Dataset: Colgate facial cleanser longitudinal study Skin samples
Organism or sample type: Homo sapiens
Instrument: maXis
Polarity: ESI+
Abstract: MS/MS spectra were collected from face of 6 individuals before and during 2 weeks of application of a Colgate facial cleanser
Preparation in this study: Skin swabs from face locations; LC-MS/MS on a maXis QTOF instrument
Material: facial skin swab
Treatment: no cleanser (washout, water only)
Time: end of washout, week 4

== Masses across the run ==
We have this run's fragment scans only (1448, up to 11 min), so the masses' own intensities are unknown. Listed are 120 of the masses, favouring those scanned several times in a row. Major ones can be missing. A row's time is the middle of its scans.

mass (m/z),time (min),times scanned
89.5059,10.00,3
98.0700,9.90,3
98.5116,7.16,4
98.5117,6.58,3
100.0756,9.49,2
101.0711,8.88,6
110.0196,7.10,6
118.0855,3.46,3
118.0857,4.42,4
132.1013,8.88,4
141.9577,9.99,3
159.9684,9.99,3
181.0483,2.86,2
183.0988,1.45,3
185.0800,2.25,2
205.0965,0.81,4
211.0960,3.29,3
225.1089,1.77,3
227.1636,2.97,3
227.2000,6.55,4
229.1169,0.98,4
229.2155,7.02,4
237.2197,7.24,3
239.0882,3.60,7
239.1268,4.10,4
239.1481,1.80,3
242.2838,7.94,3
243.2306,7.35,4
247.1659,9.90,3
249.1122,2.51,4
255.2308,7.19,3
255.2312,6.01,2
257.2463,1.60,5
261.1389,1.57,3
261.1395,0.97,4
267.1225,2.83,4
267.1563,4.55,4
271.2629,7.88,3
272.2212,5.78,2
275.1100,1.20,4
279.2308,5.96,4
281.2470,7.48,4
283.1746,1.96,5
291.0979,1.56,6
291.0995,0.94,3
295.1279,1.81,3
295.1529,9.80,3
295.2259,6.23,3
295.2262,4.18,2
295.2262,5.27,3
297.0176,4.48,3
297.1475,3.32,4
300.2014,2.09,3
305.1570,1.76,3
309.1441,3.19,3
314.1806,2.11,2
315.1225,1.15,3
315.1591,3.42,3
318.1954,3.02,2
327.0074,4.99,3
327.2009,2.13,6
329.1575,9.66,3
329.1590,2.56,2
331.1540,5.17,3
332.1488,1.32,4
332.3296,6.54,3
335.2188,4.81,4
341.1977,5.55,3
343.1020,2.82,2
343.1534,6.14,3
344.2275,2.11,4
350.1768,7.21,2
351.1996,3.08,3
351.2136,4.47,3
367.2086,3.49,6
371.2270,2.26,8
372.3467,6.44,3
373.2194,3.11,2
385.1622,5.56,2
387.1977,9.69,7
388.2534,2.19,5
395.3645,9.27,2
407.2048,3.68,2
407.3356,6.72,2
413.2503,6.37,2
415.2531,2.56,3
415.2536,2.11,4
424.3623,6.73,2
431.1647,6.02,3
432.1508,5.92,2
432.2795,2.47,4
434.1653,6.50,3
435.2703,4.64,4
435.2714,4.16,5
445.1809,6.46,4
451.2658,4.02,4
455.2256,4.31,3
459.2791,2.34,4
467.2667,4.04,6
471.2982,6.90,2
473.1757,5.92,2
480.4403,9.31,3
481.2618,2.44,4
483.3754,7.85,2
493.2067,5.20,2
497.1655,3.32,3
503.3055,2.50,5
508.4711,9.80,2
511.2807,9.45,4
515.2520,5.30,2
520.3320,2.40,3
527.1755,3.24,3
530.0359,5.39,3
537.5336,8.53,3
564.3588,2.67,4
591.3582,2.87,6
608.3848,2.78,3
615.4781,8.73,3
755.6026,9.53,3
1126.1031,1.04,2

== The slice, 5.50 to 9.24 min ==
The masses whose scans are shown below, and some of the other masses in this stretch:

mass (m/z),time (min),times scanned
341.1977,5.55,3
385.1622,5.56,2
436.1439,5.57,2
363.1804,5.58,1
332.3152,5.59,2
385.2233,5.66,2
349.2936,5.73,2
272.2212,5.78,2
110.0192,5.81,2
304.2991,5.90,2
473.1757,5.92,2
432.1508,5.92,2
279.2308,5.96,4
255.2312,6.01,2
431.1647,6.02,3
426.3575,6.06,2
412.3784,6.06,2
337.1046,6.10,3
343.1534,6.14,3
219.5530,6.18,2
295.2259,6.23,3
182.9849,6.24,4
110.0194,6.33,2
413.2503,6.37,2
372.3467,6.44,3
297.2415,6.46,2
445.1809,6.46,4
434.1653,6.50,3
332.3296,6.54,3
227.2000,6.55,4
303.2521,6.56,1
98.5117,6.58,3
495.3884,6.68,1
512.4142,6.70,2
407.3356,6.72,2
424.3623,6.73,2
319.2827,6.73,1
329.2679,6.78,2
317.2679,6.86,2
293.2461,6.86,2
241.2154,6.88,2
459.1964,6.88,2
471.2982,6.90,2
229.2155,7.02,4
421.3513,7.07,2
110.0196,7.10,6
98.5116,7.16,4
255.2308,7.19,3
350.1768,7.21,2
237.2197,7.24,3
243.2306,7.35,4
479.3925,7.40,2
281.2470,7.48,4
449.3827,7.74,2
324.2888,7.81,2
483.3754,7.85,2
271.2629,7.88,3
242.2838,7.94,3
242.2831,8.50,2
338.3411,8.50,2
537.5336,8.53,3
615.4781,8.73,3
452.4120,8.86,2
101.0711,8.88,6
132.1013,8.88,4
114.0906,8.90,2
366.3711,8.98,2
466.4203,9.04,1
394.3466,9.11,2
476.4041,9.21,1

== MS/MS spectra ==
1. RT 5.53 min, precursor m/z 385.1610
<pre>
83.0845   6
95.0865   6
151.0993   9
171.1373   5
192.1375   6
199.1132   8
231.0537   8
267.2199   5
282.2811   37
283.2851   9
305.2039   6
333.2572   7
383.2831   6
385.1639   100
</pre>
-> Mass differences fit SO3 to 305.2039. Small ions: 95.0865 C7H11+, 83.0845 C6H11+. No formula scored well. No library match.

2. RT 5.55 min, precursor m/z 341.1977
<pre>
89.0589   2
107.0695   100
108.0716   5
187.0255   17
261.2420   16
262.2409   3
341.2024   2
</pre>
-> [M+H]+ of C15H32O6S; a weak lead is 2-(2-undecoxyethoxy)ethyl hydrogen sulfate, CCCCCCCCCCCOCCOCCOS(=O)(=O)O or something close to it. Class: Organic sulfuric acids and derivatives.
Fragment ions:
107.0695 C4H11O3+
187.0255 C4H11O6S+
261.2420 C15H33O3+
341.2024 C15H33O6S+ precursor

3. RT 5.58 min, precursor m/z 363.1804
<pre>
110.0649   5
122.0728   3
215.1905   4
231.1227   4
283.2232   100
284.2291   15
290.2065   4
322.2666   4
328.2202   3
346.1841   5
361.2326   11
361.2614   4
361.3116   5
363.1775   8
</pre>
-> Elutes with scan 2, and the two masses fit one molecule, C15H32O6S, as [M+H]+ there and [M+Na]+ here. [M+Na]+ of C15H32O6S; a weak lead is 2-(2-undecoxyethoxy)ethyl hydrogen sulfate, CCCCCCCCCCCOCCOCCOS(=O)(=O)O or something close to it. This ion alone may not settle the call.
Fragment ions:
283.2232 C15H32NaO3+
363.1775 C15H32NaO6S+ precursor

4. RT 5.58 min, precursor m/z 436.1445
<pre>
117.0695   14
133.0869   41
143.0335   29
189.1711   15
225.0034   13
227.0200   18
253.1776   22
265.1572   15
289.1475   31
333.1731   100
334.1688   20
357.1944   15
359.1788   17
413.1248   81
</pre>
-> Small ions: 117.0695 C9H9+. No formula scored well. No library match.

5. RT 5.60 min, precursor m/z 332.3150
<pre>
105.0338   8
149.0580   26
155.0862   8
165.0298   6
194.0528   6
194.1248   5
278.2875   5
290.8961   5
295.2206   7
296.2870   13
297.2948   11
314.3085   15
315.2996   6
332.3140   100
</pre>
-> Ion formula probably C19H42NO3+.

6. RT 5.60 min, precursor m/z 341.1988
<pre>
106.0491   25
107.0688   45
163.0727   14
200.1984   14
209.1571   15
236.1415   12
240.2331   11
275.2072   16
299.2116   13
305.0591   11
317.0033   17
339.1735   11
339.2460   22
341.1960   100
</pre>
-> The ion is C15H33O6S+. This scan alone may not settle the call.

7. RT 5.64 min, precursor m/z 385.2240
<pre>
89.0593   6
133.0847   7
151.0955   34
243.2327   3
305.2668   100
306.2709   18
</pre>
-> [M+H]+ of C17H36O7S; a weak lead is 2-[2-(2-undecoxyethoxy)ethoxy]ethyl hydrogen sulfate, CCCCCCCCCCCOCCOCCOCCOS(=O)(=O)O or something close to it. Class: Organic sulfuric acids and derivatives.
Fragment ions:
89.0593 C4H9O2+
133.0847 C6H13O3+
151.0955 C6H15O4+
305.2668 C17H37O4+

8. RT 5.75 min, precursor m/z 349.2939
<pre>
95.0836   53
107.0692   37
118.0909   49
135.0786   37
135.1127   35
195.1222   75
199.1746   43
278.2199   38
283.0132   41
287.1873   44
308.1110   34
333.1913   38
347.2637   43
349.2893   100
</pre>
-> Small ions: 107.0692 C4H11O3+. No formula scored well. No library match.

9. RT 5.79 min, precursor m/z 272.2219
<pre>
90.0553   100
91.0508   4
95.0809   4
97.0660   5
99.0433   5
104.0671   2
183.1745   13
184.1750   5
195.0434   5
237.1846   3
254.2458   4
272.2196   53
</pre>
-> Likely 2-(dodecanoylamino)propanoic acid, CCCCCCCCCCCC(=O)NC(C)C(=O)O or a close isomer (C15H29NO3, [M+H]+). Class: Carboxylic acids and derivatives.
Fragment ions:
90.0553 C3H8NO2+
99.0433 C5H7O2+
183.1745 C12H23O+
272.2196 C15H30NO3+ precursor
Candidates for C15H29NO3 [M+H]+, with the chance of each:
2-(dodecanoylamino)propanoic acid, CCCCCCCCCCCC(=O)NC(C)C(=O)O, p=39%
N-Dodecanoyl-N-methylglycine, CCCCCCCCCCCC(=O)N(C)CC(=O)O, p=17%
something else, p=44%

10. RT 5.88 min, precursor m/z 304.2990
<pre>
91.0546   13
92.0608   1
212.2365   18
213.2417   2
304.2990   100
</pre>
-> Benzododecinium, CCCCCCCCCCCC[N+](C)(C)Cc1ccccc1 or a close isomer (C21H38N, [M]+).
Fragment ions:
91.0546 C7H7+
212.2365 C14H30N+
304.2990 C21H38N+ precursor

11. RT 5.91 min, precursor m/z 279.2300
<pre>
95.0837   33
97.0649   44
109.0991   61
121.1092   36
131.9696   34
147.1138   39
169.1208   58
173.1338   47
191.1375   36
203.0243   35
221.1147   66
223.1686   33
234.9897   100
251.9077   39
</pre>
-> Mass differences fit C4H8 to 223.1686. No formula scored well. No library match.

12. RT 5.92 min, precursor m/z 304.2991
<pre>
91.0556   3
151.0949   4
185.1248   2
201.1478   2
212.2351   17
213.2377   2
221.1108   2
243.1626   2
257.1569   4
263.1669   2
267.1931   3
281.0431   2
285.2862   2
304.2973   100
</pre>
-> The ion is C21H38N+.

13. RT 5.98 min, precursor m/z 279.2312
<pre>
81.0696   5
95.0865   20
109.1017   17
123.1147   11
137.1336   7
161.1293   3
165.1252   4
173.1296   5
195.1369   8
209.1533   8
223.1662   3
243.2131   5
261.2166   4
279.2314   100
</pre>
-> The ion is C18H31O2+. This scan alone may not settle the call.

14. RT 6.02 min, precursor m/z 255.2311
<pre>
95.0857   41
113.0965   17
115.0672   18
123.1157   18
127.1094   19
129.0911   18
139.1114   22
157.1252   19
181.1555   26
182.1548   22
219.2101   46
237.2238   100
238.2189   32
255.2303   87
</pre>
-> Ion C16H31O2+, likely [M+H]+ of C16H30O2; structure open.

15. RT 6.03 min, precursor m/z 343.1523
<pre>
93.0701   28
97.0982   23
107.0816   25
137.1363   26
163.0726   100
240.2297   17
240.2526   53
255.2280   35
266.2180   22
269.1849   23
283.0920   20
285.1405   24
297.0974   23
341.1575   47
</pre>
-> Ion formula probably C20H23O5+. This scan alone may not settle the call. Some main peaks are unassigned, so the spectrum may be mixed.

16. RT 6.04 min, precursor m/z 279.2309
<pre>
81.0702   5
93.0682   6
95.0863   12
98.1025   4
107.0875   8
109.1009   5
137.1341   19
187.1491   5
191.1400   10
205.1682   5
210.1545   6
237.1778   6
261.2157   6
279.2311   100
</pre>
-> The ion is C18H31O2+.

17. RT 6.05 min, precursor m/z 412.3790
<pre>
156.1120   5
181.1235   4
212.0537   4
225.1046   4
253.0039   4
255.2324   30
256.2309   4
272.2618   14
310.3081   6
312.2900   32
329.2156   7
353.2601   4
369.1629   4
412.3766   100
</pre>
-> Ion formula probably C25H50NO3+.

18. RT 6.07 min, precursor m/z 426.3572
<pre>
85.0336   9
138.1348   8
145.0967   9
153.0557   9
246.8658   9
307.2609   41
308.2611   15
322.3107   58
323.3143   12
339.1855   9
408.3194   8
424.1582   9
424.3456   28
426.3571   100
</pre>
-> Ion formula probably C25H48NO4+. This scan alone may not settle the call.

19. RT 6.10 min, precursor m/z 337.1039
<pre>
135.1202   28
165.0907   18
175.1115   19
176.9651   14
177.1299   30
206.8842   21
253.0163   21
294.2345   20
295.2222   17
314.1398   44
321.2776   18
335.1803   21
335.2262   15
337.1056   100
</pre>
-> The ion is C18H18NaO5+. This ion alone may not settle the call. Some main peaks are unassigned, so the spectrum may be mixed.

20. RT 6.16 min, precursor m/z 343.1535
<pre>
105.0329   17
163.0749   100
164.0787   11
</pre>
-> [M+H]+ of C20H22O5; best candidate, uncertain: Di(propylene glycol) dibenzoate, CC(COCC(C)OC(=O)c1ccccc1)OC(=O)c1ccccc1.
Fragment ions:
105.0329 C7H5O+
163.0749 C10H11O2+
Candidates for C20H22O5 [M+H]+, with the chance of each:
Di(propylene glycol) dibenzoate, CC(COCC(C)OC(=O)c1ccccc1)OC(=O)c1ccccc1, p=61%
2-(2-benzoyloxypropoxy)propyl benzoate, CC(COC(=O)c1ccccc1)OCC(C)OC(=O)c1ccccc1, p=11%
3-(3-benzoyloxypropoxy)propyl benzoate, O=C(OCCCOCCCOC(=O)c1ccccc1)c1ccccc1, p=10%
2-(1-benzoyloxypropan-2-yloxy)propyl benzoate, CC(COC(=O)c1ccccc1)OC(C)COC(=O)c1ccccc1, p=9%
something else, p=9%

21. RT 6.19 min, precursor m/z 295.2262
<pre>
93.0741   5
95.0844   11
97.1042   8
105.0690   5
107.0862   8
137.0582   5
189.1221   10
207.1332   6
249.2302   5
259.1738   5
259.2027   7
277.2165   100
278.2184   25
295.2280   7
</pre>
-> The ion is C18H31O3+.
Fragment ions:
95.0844 C7H11+
105.0690 C8H9+
107.0862 C8H11+
137.0582 C8H9O2+
277.2165 C18H29O2+
295.2280 C18H31O3+ precursor

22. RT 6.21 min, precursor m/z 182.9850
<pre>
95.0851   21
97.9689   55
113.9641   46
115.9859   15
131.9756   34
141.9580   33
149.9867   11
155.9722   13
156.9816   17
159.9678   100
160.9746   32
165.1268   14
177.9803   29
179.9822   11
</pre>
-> Likely inorganic or metal-containing ion.

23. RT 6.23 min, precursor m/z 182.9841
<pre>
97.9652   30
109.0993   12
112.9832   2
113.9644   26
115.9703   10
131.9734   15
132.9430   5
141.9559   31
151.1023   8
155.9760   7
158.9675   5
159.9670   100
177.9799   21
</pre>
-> Likely inorganic or metal-containing ion.

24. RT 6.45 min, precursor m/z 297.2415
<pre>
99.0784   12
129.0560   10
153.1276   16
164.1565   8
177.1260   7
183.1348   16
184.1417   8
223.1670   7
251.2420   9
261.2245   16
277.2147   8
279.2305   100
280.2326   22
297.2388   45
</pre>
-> Ion C18H33O3+, likely [M+H]+ of C18H32O3; structure open.
Fragment ions:
153.1276 C10H17O+
223.1670 C14H23O2+
279.2305 C18H31O2+
297.2388 C18H33O3+ precursor

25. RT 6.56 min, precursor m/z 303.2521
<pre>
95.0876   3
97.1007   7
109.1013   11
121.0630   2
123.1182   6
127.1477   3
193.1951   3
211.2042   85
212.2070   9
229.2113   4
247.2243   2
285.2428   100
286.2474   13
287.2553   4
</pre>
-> Tentative: MG 14:0 (C17H34O4, [M+H]+).
Fragment ions:
97.1007 C7H13+
109.1013 C8H13+
193.1951 C14H25+
211.2042 C14H27O+
247.2243 C14H31O3+
285.2428 C17H33O3+

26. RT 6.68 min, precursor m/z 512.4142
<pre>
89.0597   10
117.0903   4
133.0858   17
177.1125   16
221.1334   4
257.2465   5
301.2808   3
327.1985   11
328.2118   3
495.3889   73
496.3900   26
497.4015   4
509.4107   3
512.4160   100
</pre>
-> [M+NH4]+ of C26H54O8; a weak lead is Dodecylheptaglycol, CCCCCCCCCCCCOCCOCCOCCOCCOCCOCCOCCO or something close to it. Class: Organooxygen compounds.
Fragment ions:
89.0597 C4H9O2+
117.0903 C6H13O2+
133.0858 C6H13O3+
177.1125 C8H17O4+
257.2465 C16H33O2+
327.1985 C14H31O8+
495.3889 C26H55O8+
512.4160 C26H58NO8+ precursor

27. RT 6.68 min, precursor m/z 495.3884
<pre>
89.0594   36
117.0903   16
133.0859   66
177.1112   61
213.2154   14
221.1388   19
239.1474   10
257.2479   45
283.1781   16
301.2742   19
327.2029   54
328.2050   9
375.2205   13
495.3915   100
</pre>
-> Elutes with scan 26, and the two masses fit one molecule, C26H54O8, as [M+NH4]+ there and [M+H]+ here. The ion is then C26H55O8+.
Fragment ions:
89.0594 C4H9O2+
117.0903 C6H13O2+
133.0859 C6H13O3+
177.1112 C8H17O4+
221.1388 C10H21O5+
239.1474 C10H23O6+
257.2479 C16H33O2+
301.2742 C18H37O3+
327.2029 C14H31O8+
495.3915 C26H55O8+ precursor
Candidates for C26H54O8 [M+H]+, with the chance of each:
Dodecylheptaglycol, CCCCCCCCCCCCOCCOCCOCCOCCOCCOCCOCCO, p=48%
something else, p=52%

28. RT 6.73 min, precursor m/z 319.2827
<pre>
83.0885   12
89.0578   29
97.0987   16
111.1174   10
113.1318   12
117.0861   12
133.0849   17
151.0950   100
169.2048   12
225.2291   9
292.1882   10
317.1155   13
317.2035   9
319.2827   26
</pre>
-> Ion C18H39O4+, likely [M+H]+ of C18H38O4; structure open. Class: Organooxygen compounds.
Fragment ions:
111.1174 C8H15+
113.1318 C8H17+
151.0950 C6H15O4+
319.2827 C18H39O4+ precursor
Candidates for C18H38O4 [M+H]+, with the chance of each:
Triethylene Glycol Monododecyl Ether, CCCCCCCCCCCCOCCOCCOCCO, p=18%
something else, p=82%

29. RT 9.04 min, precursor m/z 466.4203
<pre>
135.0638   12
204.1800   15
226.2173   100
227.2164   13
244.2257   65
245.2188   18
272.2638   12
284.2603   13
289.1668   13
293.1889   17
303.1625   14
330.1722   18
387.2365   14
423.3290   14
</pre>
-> Ion formula probably C29H56NO3+. This scan alone may not settle the call. Some main peaks are unassigned, so the spectrum may be mixed.

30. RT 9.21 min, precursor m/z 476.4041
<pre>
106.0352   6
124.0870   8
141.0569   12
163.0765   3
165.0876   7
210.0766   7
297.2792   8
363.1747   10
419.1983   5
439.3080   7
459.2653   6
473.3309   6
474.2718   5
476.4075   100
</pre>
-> Ion formula probably C28H55NNaO3+. This ion alone may not settle the call.

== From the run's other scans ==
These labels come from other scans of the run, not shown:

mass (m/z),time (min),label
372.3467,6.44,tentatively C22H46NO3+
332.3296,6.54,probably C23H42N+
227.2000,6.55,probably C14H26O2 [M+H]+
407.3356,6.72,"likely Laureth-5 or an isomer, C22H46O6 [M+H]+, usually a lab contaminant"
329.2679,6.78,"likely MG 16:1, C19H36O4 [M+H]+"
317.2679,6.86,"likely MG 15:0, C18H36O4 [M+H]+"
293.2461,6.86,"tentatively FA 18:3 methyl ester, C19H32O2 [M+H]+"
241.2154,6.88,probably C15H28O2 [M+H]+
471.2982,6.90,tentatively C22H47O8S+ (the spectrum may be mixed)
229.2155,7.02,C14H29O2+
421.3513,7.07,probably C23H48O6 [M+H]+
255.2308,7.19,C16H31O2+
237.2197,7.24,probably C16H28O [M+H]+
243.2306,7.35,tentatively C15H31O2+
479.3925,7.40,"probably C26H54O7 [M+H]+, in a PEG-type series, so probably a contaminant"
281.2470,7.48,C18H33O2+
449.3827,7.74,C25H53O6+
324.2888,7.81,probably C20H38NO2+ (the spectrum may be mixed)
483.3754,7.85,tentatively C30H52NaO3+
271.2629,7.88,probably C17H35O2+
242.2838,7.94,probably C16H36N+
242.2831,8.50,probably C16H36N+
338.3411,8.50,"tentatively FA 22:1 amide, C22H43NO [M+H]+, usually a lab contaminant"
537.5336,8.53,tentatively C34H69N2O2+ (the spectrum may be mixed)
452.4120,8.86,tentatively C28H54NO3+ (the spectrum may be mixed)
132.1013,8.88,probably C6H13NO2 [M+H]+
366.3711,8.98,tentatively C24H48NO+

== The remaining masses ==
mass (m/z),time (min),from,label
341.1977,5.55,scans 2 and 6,"tentatively 2-(2-undecoxyethoxy)ethyl hydrogen sulfate or an isomer, C15H32O6S [M+H]+, usually a lab contaminant"
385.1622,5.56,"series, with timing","probably [M+2Na-H]+ of the molecule that gives 341.1977 (tentatively 2-(2-undecoxyethoxy)ethyl hydrogen sulfate or an isomer), usually a lab contaminant"
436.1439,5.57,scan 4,unknown
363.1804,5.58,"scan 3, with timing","probably [M+Na]+ of the molecule that gives 341.1977 (tentatively 2-(2-undecoxyethoxy)ethyl hydrogen sulfate or an isomer), usually a lab contaminant"
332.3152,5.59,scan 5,tentatively C19H42NO3+
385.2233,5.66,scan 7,"tentatively 2-[2-(2-undecoxyethoxy)ethoxy]ethyl hydrogen sulfate or an isomer, C17H36O7S [M+H]+, usually a lab contaminant"
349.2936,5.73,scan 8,unknown
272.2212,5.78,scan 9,"likely 2-(dodecanoylamino)propanoic acid or an isomer, C15H29NO3 [M+H]+"
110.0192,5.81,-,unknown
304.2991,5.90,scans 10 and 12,"Benzododecinium or an isomer, C21H38N [M]+, usually a lab contaminant"
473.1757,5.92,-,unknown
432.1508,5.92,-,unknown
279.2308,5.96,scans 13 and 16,probably C18H31O2+
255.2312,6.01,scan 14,probably C16H30O2 [M+H]+
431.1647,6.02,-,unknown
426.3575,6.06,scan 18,tentatively C25H48NO4+
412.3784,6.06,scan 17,tentatively C25H50NO3+
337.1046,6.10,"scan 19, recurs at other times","probably C18H18NaO5+ (the spectrum may be mixed) (perhaps background, or a peak's tail)"
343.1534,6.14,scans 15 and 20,"tentatively Di(propylene glycol) dibenzoate, C20H22O5 [M+H]+, usually a lab contaminant"
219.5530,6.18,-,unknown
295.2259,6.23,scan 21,C18H31O3+
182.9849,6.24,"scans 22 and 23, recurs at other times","probably an inorganic or metal-containing ion (perhaps background, or a peak's tail)"
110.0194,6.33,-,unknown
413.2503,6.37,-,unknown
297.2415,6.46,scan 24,probably C18H32O3 [M+H]+
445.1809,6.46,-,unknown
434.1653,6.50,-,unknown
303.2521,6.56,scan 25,"tentatively MG 14:0 or an isomer, C17H34O4 [M+H]+"
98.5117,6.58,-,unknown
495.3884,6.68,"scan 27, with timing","probably [M+H]+ of the molecule that gives 512.4142 (tentatively Dodecylheptaglycol or an isomer), usually a lab contaminant"
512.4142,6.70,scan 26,"tentatively Dodecylheptaglycol or an isomer, C26H54O8 [M+NH4]+, usually a lab contaminant"
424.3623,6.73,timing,"probably [M+NH4]+ of the molecule that gives 407.3356 (likely Laureth-5 or an isomer), usually a lab contaminant"
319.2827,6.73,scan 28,"probably C18H38O4 [M+H]+, in a PEG-type series, so probably a contaminant"
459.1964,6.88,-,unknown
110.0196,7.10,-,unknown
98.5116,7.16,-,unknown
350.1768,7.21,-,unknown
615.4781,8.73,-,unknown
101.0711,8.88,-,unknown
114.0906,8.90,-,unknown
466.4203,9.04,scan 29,tentatively C29H56NO3+ (the spectrum may be mixed)
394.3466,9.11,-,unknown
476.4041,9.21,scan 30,tentatively C28H55NNaO3+

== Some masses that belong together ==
- At 5.55 min, 3 masses probably come from one molecule, tentatively 2-(2-undecoxyethoxy)ethyl hydrogen sulfate or an isomer (C15H32O6S), usually a lab contaminant: 341.1977 [M+H]+, 363.1804 [M+Na]+ and 385.1622 [M+2Na-H]+.
- At 6.70 min, 2 masses probably come from one molecule, tentatively Dodecylheptaglycol or an isomer (C26H54O8), usually a lab contaminant: 512.4142 [M+NH4]+ and 495.3884 [M+H]+.
- At 6.72 min, 2 masses probably come from one molecule, likely Laureth-5 or an isomer (C22H46O6), usually a lab contaminant: 407.3356 [M+H]+ and 424.3623 [M+NH4]+.